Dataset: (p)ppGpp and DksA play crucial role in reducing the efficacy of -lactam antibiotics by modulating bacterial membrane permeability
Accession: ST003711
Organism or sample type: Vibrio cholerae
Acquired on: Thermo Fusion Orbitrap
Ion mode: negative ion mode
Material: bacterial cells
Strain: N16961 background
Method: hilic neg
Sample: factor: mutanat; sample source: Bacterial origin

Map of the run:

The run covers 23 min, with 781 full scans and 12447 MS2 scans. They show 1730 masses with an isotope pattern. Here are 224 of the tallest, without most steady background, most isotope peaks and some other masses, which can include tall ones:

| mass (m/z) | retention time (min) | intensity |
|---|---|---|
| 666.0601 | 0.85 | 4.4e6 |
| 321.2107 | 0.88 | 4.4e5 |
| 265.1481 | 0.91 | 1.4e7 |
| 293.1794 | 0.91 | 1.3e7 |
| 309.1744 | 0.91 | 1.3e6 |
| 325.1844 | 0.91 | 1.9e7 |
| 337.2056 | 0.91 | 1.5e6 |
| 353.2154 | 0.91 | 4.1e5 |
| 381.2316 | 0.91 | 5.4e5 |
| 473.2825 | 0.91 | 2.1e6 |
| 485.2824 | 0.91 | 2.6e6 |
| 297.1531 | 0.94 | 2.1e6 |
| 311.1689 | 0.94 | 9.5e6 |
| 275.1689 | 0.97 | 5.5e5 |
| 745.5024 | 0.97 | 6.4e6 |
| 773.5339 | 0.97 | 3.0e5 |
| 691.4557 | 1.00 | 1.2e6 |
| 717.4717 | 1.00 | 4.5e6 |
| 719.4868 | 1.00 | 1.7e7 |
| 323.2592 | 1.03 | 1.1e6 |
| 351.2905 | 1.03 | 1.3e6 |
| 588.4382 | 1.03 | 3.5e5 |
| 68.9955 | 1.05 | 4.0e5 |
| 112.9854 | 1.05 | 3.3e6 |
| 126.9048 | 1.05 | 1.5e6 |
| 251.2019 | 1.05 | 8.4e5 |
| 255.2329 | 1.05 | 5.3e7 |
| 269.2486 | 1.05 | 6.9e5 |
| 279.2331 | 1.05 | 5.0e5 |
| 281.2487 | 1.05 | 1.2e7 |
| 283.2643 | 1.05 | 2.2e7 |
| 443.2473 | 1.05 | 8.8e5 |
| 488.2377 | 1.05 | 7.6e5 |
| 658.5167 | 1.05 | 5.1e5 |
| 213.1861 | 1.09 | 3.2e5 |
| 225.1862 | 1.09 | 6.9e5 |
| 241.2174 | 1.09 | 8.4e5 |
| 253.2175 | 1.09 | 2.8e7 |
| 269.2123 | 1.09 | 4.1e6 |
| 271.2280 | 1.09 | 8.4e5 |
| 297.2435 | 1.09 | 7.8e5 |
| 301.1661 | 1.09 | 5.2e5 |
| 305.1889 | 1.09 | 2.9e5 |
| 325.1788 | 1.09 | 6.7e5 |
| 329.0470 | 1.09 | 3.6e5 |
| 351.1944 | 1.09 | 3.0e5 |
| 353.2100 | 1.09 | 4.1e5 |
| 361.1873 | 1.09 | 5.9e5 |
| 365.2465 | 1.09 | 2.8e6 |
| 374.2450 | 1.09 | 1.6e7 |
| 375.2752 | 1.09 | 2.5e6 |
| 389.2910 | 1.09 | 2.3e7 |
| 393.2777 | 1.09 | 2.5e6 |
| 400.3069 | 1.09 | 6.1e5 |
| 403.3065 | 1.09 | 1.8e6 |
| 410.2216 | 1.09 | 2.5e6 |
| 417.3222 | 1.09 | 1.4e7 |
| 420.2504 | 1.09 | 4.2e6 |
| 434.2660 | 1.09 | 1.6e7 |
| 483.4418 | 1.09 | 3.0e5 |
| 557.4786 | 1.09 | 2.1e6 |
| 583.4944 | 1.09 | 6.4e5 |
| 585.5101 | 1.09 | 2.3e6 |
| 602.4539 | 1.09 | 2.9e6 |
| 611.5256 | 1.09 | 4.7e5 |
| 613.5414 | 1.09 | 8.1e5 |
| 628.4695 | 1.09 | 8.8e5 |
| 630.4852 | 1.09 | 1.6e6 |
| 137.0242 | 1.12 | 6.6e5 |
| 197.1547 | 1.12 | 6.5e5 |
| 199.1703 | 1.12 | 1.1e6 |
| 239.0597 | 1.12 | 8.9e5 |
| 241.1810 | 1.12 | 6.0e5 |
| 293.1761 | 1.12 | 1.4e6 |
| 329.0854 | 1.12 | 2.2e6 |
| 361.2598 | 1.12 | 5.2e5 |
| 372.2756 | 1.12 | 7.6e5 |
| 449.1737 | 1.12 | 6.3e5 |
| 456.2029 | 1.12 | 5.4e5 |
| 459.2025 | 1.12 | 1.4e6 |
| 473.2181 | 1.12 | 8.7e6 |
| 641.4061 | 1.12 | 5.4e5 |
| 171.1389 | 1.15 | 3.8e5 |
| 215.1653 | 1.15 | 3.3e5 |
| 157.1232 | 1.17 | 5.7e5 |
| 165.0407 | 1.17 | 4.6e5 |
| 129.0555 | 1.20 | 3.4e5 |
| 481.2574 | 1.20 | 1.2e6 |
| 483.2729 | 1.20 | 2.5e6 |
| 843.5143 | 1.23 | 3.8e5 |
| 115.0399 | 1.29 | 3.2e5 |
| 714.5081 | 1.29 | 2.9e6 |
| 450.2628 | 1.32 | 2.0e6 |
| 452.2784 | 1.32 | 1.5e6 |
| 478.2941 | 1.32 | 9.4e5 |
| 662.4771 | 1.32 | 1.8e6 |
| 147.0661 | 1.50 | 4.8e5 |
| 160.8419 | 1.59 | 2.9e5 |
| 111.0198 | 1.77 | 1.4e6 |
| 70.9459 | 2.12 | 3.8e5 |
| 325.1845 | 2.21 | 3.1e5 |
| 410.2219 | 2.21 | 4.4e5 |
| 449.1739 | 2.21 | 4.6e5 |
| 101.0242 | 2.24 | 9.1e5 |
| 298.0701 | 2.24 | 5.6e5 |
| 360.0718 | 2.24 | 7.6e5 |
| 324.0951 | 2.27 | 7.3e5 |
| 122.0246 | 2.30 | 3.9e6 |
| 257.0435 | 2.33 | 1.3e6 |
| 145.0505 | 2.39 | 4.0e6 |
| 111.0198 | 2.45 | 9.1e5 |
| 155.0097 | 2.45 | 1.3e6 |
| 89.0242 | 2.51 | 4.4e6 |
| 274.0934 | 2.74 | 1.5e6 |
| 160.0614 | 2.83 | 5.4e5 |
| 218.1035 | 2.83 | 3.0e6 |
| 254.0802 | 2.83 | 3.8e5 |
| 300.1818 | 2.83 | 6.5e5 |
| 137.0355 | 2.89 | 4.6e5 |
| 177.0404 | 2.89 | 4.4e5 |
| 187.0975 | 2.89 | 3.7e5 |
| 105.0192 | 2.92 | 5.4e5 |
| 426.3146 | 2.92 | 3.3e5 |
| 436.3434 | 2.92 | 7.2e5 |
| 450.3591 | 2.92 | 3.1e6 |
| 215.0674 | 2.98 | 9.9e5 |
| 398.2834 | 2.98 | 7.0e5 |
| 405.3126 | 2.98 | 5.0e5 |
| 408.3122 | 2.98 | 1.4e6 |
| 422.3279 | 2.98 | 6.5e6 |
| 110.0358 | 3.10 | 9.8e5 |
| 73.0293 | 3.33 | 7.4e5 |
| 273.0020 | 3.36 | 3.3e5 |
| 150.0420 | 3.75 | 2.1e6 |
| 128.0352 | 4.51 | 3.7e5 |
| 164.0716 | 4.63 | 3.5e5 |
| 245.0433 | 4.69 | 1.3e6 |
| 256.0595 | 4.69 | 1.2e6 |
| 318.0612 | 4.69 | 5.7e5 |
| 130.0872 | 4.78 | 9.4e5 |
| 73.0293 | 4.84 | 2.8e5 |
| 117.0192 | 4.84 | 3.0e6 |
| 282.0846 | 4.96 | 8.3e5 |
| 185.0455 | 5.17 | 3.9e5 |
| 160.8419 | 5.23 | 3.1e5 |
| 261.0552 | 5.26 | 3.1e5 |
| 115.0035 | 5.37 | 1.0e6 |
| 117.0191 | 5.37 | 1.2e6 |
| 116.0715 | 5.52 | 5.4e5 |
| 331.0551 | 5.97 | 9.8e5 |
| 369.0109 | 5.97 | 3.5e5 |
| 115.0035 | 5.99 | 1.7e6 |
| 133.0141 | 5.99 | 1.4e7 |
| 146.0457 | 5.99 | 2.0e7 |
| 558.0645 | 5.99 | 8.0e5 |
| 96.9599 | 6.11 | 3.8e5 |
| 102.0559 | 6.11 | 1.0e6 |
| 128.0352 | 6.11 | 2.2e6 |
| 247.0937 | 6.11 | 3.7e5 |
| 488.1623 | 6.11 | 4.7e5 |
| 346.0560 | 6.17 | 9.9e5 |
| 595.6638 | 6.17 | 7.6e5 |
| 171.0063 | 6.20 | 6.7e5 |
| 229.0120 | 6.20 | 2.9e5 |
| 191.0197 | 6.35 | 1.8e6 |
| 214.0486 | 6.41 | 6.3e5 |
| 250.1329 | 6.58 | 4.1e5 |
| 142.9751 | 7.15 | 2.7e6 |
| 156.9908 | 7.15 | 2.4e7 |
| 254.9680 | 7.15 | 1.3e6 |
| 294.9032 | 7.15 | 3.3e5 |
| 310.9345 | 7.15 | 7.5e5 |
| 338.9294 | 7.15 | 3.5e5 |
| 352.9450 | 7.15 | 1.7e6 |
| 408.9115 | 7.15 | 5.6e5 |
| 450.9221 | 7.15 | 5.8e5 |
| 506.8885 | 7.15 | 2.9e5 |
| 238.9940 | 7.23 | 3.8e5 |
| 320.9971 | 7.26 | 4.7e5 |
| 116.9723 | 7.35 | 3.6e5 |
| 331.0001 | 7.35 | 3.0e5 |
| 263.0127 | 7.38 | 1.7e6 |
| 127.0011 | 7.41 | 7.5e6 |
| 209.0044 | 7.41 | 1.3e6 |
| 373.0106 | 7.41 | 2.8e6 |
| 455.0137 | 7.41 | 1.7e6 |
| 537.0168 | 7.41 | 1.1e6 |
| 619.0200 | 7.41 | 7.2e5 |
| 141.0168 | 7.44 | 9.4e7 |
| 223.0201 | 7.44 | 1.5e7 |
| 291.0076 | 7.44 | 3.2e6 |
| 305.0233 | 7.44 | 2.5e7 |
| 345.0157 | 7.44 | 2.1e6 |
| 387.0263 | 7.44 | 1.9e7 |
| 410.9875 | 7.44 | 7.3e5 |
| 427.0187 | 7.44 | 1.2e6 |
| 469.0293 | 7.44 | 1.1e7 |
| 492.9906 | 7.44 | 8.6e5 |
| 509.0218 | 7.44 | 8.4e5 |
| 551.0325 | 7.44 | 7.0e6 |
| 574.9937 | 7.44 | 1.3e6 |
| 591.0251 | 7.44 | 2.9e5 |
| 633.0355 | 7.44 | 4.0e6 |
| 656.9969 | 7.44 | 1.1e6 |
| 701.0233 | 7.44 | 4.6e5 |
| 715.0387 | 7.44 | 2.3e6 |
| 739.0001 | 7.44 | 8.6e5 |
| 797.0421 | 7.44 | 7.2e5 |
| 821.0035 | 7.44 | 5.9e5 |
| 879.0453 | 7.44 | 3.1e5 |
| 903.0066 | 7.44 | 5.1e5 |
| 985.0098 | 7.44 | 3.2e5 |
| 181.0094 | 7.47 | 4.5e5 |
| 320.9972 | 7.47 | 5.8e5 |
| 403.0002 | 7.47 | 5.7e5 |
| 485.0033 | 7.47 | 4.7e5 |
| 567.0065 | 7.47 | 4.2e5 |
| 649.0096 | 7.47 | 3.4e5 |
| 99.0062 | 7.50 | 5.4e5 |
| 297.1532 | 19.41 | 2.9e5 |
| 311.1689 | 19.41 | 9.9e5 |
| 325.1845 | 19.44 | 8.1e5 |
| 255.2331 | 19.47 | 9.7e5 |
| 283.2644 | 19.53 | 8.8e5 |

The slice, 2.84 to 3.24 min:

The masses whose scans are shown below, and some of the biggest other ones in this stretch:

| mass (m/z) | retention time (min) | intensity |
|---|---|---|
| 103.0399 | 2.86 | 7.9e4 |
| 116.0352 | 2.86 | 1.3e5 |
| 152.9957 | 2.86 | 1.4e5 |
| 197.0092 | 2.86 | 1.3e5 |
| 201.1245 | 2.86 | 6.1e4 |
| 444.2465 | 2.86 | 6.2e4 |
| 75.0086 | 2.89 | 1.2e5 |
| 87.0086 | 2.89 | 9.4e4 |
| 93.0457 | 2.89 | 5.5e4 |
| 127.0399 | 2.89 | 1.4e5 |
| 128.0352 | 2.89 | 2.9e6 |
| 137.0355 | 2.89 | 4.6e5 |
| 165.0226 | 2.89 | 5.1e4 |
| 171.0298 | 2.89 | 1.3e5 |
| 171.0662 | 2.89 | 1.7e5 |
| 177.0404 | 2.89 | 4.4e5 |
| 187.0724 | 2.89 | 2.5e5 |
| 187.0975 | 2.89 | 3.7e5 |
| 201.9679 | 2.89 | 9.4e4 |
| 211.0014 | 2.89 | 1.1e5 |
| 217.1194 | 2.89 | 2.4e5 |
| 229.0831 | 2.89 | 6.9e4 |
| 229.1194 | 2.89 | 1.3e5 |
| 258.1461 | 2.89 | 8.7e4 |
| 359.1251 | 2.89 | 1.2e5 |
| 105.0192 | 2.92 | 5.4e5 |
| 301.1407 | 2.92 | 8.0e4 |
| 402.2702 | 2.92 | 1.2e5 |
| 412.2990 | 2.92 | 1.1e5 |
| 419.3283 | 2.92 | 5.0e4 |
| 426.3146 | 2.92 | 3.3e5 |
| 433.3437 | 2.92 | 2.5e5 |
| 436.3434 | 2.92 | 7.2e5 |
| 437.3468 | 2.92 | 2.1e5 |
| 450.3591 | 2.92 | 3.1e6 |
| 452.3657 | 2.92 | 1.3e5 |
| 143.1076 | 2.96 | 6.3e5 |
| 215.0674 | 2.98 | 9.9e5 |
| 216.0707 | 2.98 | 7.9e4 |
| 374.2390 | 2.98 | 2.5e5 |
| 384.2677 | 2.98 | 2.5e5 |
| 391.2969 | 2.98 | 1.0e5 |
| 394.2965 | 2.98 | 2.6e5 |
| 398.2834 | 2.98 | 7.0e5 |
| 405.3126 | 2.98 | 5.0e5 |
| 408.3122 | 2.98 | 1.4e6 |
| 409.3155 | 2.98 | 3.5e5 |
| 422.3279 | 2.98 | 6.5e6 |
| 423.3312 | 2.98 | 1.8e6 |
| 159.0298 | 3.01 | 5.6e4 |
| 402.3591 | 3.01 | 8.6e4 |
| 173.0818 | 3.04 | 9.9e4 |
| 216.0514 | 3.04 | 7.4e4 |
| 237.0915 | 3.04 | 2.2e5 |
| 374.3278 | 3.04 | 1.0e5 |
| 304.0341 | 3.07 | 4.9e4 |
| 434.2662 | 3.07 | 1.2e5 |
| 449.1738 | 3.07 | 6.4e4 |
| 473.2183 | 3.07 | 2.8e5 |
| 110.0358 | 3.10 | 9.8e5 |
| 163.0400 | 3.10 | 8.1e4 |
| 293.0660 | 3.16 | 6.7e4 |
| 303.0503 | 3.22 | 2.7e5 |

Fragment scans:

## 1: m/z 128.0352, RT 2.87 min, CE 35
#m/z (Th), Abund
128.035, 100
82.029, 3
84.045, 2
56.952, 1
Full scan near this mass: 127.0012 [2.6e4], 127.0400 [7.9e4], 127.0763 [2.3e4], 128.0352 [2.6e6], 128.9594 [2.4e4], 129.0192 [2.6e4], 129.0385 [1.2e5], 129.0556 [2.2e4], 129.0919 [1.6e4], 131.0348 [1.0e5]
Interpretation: Composition C5H6NO3-; not identified further. Possibly formed in the source.

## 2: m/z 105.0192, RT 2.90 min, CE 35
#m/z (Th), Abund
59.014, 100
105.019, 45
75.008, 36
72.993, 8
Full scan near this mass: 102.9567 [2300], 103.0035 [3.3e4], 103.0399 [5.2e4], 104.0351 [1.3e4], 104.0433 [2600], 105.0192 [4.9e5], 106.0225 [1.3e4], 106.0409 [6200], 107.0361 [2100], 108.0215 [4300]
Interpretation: Composition C3H5O4-; not identified further.

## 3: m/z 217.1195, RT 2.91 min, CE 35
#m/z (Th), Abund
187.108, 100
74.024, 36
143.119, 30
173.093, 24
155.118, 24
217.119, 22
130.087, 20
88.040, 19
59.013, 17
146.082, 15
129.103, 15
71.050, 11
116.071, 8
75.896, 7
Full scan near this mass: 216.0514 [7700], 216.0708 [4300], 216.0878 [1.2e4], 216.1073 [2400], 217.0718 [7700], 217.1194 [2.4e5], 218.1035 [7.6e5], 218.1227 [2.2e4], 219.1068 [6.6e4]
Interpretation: Likely formula C9H18N2O4 ([M-H]-, ion C9H17N2O4-). Likely class: Carboxylic acids and derivatives.
Ranked candidates for C9H18N2O4 [M-H]-:
0.16 Leu-Ser, CC(C)CC(N)C(=O)NC(CO)C(=O)O
0.11 isoleucylserine, CCC(C)C(N)C(=O)NC(CO)C(=O)O
0.73 something else

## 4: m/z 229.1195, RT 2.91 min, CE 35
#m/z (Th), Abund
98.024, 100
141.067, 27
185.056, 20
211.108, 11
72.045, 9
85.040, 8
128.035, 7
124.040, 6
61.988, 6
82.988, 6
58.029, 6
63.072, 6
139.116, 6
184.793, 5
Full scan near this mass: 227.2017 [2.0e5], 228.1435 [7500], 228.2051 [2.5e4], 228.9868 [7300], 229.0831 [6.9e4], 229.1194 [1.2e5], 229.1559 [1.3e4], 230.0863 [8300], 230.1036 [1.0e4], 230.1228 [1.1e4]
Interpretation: Likely formula C10H18N2O4 ([M-H]-, ion C10H17N2O4-).
Ranked candidates for C10H18N2O4 [M-H]-:
0.07 CC(=O)NCCCCNC(=O)CCC(=O)O (in silico)
0.06 4-[2-(2-methylpropanoylamino)ethylamino]-4-oxobutanoic acid, CC(C)C(=O)NCCNC(=O)CCC(=O)O
0.05 4-[2-(butanoylamino)ethylamino]-4-oxobutanoic acid, CCCC(=O)NCCNC(=O)CCC(=O)O
0.82 something else

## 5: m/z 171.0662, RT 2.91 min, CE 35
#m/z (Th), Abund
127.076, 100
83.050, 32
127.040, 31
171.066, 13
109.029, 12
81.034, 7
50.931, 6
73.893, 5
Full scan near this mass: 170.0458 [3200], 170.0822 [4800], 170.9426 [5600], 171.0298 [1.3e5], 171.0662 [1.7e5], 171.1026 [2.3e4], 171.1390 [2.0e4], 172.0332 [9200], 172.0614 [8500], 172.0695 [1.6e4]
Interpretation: Likely formula C8H12O4 ([M-H]-, ion C8H11O4-).

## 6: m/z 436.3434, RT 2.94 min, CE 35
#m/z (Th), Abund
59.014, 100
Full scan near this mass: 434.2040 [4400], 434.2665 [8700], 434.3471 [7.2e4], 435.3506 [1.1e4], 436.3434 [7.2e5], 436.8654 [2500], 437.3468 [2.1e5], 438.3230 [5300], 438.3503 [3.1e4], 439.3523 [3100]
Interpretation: Composition C26H46NO4-; not identified further.

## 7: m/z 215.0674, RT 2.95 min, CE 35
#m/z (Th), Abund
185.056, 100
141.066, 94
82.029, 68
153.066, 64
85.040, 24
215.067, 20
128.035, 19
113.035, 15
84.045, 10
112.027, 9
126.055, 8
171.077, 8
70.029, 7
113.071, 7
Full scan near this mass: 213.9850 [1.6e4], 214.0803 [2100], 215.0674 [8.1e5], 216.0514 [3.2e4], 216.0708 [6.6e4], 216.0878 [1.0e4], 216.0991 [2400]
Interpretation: Composition C8H11N2O5-; not identified further. Likely class: Carboxylic acids and derivatives.

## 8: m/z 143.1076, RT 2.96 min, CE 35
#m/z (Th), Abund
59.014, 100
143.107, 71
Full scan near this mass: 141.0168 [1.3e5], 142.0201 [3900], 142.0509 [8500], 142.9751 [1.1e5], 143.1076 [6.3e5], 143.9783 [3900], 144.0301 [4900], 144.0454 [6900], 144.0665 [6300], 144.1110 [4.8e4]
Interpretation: Likely formula C8H16O2 ([M-H]-, ion C8H15O2-). This scan alone may not settle the call.
Ranked candidates for C8H16O2 [M-H]-:
0.22 Hexyl acetate, CCCCCCOC(C)=O
0.78 something else

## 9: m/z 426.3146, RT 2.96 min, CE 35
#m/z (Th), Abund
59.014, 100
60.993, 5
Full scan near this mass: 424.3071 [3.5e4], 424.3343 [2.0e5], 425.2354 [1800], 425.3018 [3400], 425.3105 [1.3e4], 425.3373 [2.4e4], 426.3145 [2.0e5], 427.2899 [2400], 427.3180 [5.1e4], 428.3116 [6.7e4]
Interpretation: Candidate ion formulas, none certain: C25H45ClNO2-, score 0.45.

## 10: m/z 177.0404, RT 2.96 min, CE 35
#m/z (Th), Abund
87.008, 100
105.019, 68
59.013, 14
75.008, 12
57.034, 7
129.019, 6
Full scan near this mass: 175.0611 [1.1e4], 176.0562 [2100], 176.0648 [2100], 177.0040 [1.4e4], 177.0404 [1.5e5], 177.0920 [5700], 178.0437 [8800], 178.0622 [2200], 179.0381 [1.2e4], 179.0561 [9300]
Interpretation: Composition C6H9O6-; not identified further.

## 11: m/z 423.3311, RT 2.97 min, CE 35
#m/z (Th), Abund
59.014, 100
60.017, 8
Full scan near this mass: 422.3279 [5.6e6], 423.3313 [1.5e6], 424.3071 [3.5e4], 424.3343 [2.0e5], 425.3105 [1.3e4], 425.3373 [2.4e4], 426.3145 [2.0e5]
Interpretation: Tentative composition C25H44NO4-. The selected precursor is its M+1 isotope peak.

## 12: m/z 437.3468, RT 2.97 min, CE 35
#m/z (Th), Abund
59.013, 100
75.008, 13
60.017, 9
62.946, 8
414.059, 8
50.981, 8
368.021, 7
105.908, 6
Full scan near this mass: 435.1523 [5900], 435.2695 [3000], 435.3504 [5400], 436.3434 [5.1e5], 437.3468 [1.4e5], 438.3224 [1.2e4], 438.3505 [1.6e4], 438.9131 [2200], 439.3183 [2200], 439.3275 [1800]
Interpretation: Tentative composition C26H46NO4-. The selected precursor is its M+1 isotope peak.

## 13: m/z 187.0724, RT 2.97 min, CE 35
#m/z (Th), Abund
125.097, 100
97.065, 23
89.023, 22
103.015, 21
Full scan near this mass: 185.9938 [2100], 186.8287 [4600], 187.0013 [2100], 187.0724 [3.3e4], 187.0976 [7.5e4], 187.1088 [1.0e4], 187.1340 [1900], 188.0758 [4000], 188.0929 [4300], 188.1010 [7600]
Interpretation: Composition C7H11N2O4-; not identified further. This scan alone may not settle the call. The spectrum may be mixed.

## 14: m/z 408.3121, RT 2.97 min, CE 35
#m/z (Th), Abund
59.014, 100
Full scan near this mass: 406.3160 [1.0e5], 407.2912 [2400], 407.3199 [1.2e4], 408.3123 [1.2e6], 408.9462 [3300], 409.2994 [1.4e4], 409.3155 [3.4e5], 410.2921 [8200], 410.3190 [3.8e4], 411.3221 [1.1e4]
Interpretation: Tentative composition C24H42NO4-. This scan alone may not settle the call.

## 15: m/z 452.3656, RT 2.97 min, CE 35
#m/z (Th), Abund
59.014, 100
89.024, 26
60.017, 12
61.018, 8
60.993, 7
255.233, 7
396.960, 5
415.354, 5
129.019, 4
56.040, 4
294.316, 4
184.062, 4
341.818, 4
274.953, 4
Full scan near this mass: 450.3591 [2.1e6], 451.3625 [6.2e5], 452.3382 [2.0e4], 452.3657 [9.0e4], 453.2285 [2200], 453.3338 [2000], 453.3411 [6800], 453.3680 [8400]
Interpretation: Tentative composition C27H48NO4-. The selected precursor is its M+2 isotope peak.

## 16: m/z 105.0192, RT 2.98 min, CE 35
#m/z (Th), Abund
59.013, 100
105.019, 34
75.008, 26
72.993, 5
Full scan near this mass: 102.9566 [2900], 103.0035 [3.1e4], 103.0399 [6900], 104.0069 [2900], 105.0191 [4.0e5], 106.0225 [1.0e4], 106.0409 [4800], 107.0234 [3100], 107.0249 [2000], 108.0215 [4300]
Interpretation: Comes out with scan 10, which has this ion among its fragments, so it may be a piece formed before the scan. Without that clue: Composition C3H5O4-; not identified further.

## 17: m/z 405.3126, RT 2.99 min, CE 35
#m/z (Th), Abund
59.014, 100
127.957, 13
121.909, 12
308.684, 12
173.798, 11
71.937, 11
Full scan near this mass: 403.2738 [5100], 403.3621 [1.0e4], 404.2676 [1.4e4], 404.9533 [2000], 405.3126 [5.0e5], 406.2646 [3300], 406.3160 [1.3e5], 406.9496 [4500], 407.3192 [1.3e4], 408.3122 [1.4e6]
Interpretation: Candidate ion formulas, none certain: C24H41N2O3-, score 0.45.

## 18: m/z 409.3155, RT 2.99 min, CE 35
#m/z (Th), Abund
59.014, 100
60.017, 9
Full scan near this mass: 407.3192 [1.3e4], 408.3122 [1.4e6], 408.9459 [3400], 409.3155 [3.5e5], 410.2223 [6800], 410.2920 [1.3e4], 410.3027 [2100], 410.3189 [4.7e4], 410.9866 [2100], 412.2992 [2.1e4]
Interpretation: Tentative composition C24H42NO4-. The selected precursor is its M+1 isotope peak.

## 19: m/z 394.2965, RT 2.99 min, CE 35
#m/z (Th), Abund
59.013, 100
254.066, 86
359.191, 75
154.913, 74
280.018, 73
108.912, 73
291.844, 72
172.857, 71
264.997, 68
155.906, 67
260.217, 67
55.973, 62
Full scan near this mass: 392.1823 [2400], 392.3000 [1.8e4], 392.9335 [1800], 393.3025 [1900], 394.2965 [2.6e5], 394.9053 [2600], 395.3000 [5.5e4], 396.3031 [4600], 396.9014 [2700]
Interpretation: Appears at about the same time as scan 14, and together they fit one molecule, C22H39NO2, as [M+CH3COO]- there and [M+HCOO]- here. So this ion is probably C23H40NO4-.

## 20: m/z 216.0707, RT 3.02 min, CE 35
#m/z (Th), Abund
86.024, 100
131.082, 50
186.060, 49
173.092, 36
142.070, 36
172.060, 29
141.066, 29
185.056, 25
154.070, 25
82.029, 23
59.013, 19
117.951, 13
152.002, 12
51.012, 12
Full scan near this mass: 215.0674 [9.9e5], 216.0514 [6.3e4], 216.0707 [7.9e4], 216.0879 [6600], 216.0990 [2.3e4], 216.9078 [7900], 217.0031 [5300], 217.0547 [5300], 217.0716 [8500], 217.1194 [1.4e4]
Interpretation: Likely formula C8H12N2O5 ([M-H]-, ion C8H11N2O5-). Likely class: Carboxylic acids and derivatives. The selected precursor is its M+1 isotope peak. The spectrum may be mixed.

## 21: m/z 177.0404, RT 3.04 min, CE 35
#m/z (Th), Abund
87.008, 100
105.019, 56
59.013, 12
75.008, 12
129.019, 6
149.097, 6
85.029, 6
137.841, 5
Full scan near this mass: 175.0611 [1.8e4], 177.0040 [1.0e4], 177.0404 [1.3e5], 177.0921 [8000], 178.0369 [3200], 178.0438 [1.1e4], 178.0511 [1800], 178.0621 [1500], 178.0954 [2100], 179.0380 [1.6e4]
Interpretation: Composition C6H9O6-; not identified further.

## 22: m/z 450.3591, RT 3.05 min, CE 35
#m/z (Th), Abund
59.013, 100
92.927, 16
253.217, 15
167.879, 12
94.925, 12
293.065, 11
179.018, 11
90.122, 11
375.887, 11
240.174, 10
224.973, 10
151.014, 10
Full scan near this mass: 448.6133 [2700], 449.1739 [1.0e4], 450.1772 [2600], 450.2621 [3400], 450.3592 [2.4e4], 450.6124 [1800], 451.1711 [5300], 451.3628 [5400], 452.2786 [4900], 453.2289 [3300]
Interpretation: Tentative composition C27H48NO4-.

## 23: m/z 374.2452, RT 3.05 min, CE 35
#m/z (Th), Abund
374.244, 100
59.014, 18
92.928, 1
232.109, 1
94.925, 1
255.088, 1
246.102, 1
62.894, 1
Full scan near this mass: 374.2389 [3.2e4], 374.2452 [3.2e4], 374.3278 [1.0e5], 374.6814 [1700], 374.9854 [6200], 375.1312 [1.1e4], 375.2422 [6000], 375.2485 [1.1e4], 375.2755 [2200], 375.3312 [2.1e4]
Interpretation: Tentative composition C21H32N3O3-. Likely class: Benzene and substituted derivatives. This ion alone may not settle the call. The spectrum may be mixed.

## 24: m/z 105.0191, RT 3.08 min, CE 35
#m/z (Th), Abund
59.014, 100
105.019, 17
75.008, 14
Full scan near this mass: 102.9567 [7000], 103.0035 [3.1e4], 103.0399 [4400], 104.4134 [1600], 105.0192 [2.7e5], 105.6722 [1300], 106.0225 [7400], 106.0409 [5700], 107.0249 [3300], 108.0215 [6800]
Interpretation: Appears at about the same time as scan 10, which has this ion among its fragments, so it may be a piece formed before the scan. Going by this scan only: Composition C3H5O4-; not identified further.

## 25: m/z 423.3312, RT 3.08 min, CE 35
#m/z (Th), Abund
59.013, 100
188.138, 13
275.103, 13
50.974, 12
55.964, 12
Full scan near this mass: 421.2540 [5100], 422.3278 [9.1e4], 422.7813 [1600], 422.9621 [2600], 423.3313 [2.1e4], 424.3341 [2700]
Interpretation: Tentative composition C25H44NO4-. The selected precursor is its M+1 isotope peak.

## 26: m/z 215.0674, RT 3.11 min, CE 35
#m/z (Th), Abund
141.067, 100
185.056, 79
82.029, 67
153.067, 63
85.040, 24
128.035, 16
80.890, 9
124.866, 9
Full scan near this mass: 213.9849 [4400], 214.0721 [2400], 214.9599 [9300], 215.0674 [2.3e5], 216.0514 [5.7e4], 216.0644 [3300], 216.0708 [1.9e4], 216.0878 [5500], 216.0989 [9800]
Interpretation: Composition C8H11N2O5-; not identified further. Likely class: Carboxylic acids and derivatives.

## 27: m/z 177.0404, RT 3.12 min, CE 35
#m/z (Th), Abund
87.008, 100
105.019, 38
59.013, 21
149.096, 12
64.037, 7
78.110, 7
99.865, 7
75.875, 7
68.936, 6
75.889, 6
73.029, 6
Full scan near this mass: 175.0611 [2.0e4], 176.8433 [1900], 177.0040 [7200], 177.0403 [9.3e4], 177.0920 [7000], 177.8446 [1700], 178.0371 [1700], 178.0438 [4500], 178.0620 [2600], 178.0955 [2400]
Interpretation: Composition C6H9O6-; not identified further.

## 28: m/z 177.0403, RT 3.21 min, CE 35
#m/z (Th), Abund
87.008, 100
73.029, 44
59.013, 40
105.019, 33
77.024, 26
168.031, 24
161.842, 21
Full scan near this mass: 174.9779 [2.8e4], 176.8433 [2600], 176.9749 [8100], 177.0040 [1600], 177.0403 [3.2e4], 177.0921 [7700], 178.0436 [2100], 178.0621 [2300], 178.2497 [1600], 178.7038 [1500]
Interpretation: Composition C6H9O6-; not identified further.

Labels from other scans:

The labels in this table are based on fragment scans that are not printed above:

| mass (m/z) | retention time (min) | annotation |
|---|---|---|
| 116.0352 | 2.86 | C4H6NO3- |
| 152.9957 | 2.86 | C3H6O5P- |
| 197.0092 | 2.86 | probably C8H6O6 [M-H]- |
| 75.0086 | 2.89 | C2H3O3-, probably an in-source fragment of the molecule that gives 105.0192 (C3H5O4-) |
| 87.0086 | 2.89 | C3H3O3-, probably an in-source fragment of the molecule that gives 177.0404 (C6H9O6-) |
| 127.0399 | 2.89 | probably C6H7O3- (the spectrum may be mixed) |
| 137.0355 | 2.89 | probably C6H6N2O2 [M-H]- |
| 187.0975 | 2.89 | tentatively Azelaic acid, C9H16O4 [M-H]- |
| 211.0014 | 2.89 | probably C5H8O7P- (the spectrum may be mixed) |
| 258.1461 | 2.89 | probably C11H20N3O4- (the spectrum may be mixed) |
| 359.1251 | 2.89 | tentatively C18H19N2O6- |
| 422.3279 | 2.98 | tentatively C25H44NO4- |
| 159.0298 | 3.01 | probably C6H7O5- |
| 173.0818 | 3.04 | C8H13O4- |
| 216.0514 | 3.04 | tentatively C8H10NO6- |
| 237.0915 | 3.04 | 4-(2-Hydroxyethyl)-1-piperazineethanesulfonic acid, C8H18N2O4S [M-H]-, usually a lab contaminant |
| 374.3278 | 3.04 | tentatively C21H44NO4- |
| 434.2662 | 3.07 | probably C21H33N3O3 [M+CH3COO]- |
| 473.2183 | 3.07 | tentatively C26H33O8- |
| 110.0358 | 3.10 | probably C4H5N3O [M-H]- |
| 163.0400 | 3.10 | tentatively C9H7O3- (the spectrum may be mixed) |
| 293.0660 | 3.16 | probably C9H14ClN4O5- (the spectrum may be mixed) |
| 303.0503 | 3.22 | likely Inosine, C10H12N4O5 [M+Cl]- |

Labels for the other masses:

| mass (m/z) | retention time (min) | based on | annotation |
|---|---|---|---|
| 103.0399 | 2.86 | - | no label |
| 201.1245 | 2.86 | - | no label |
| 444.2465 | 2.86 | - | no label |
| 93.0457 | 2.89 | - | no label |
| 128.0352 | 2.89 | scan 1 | C5H6NO3- |
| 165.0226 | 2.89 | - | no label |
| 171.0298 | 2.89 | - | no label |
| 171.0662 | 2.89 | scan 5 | probably C8H12O4 [M-H]- |
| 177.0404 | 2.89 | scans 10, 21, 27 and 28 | C6H9O6- |
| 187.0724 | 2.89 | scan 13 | probably C7H11N2O4- (the spectrum may be mixed) |
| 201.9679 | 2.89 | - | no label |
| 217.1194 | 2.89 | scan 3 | probably C9H18N2O4 [M-H]- |
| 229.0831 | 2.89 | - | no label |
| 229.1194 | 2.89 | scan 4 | probably C10H18N2O4 [M-H]- |
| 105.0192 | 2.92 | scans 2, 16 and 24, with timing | C3H5O4-, probably an in-source fragment of the molecule that gives 177.0404 (C6H9O6-) |
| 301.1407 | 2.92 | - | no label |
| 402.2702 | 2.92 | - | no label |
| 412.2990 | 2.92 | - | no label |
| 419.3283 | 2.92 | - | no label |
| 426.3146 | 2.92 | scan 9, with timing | probably [M+Cl]- of the molecule that gives 450.3591 (tentatively C25H45NO2) |
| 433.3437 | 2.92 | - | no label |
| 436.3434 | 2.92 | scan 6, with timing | probably [M+HCOO]- of the molecule that gives 450.3591 (tentatively C25H45NO2) |
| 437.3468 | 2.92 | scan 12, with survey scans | probably an isotope peak of 436.3434 |
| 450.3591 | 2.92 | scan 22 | tentatively C27H48NO4-, which with 436.3434 and 426.3146 fits [M+CH3COO]- of C25H45NO2 |
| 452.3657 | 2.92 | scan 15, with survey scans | probably an isotope peak of 450.3591 |
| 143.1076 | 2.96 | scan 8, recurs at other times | probably C8H16O2 [M-H]- (perhaps background, or a peak's tail) |
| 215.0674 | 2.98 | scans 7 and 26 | C8H11N2O5- |
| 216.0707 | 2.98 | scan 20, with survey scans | probably an isotope peak of 215.0674 |
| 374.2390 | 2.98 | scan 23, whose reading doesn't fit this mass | no label |
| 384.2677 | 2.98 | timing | probably [M+Cl]- of the molecule that gives 408.3122 (tentatively C22H39NO2) |
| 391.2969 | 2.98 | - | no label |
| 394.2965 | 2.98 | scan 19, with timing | probably [M+HCOO]- of the molecule that gives 408.3122 (tentatively C22H39NO2) |
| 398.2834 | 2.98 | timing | probably [M+Cl]- of the molecule that gives 422.3279 (tentatively C23H41NO2) |
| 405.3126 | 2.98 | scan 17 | no label |
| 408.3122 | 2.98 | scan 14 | tentatively C24H42NO4-, which with 394.2965 and 384.2677 fits [M+CH3COO]- of C22H39NO2 |
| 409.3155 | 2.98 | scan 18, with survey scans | probably an isotope peak of 408.3122 |
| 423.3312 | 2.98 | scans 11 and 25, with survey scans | probably an isotope peak of 422.3279 |
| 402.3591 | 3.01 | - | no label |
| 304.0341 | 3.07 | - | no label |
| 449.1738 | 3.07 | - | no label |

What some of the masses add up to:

- At 2.92 min, 3 masses probably come from one molecule, C25H45NO2: 450.3591 [M+CH3COO]-, 436.3434 [M+HCOO]- and 426.3146 [M+Cl]-.
- At 2.98 min, 3 masses probably come from one molecule, C22H39NO2: 408.3122 [M+CH3COO]-, 394.2965 [M+HCOO]- and 384.2677 [M+Cl]-.
- At 2.98 min, 2 masses probably come from one molecule, C23H41NO2: 422.3279 [M+CH3COO]- and 398.2834 [M+Cl]-.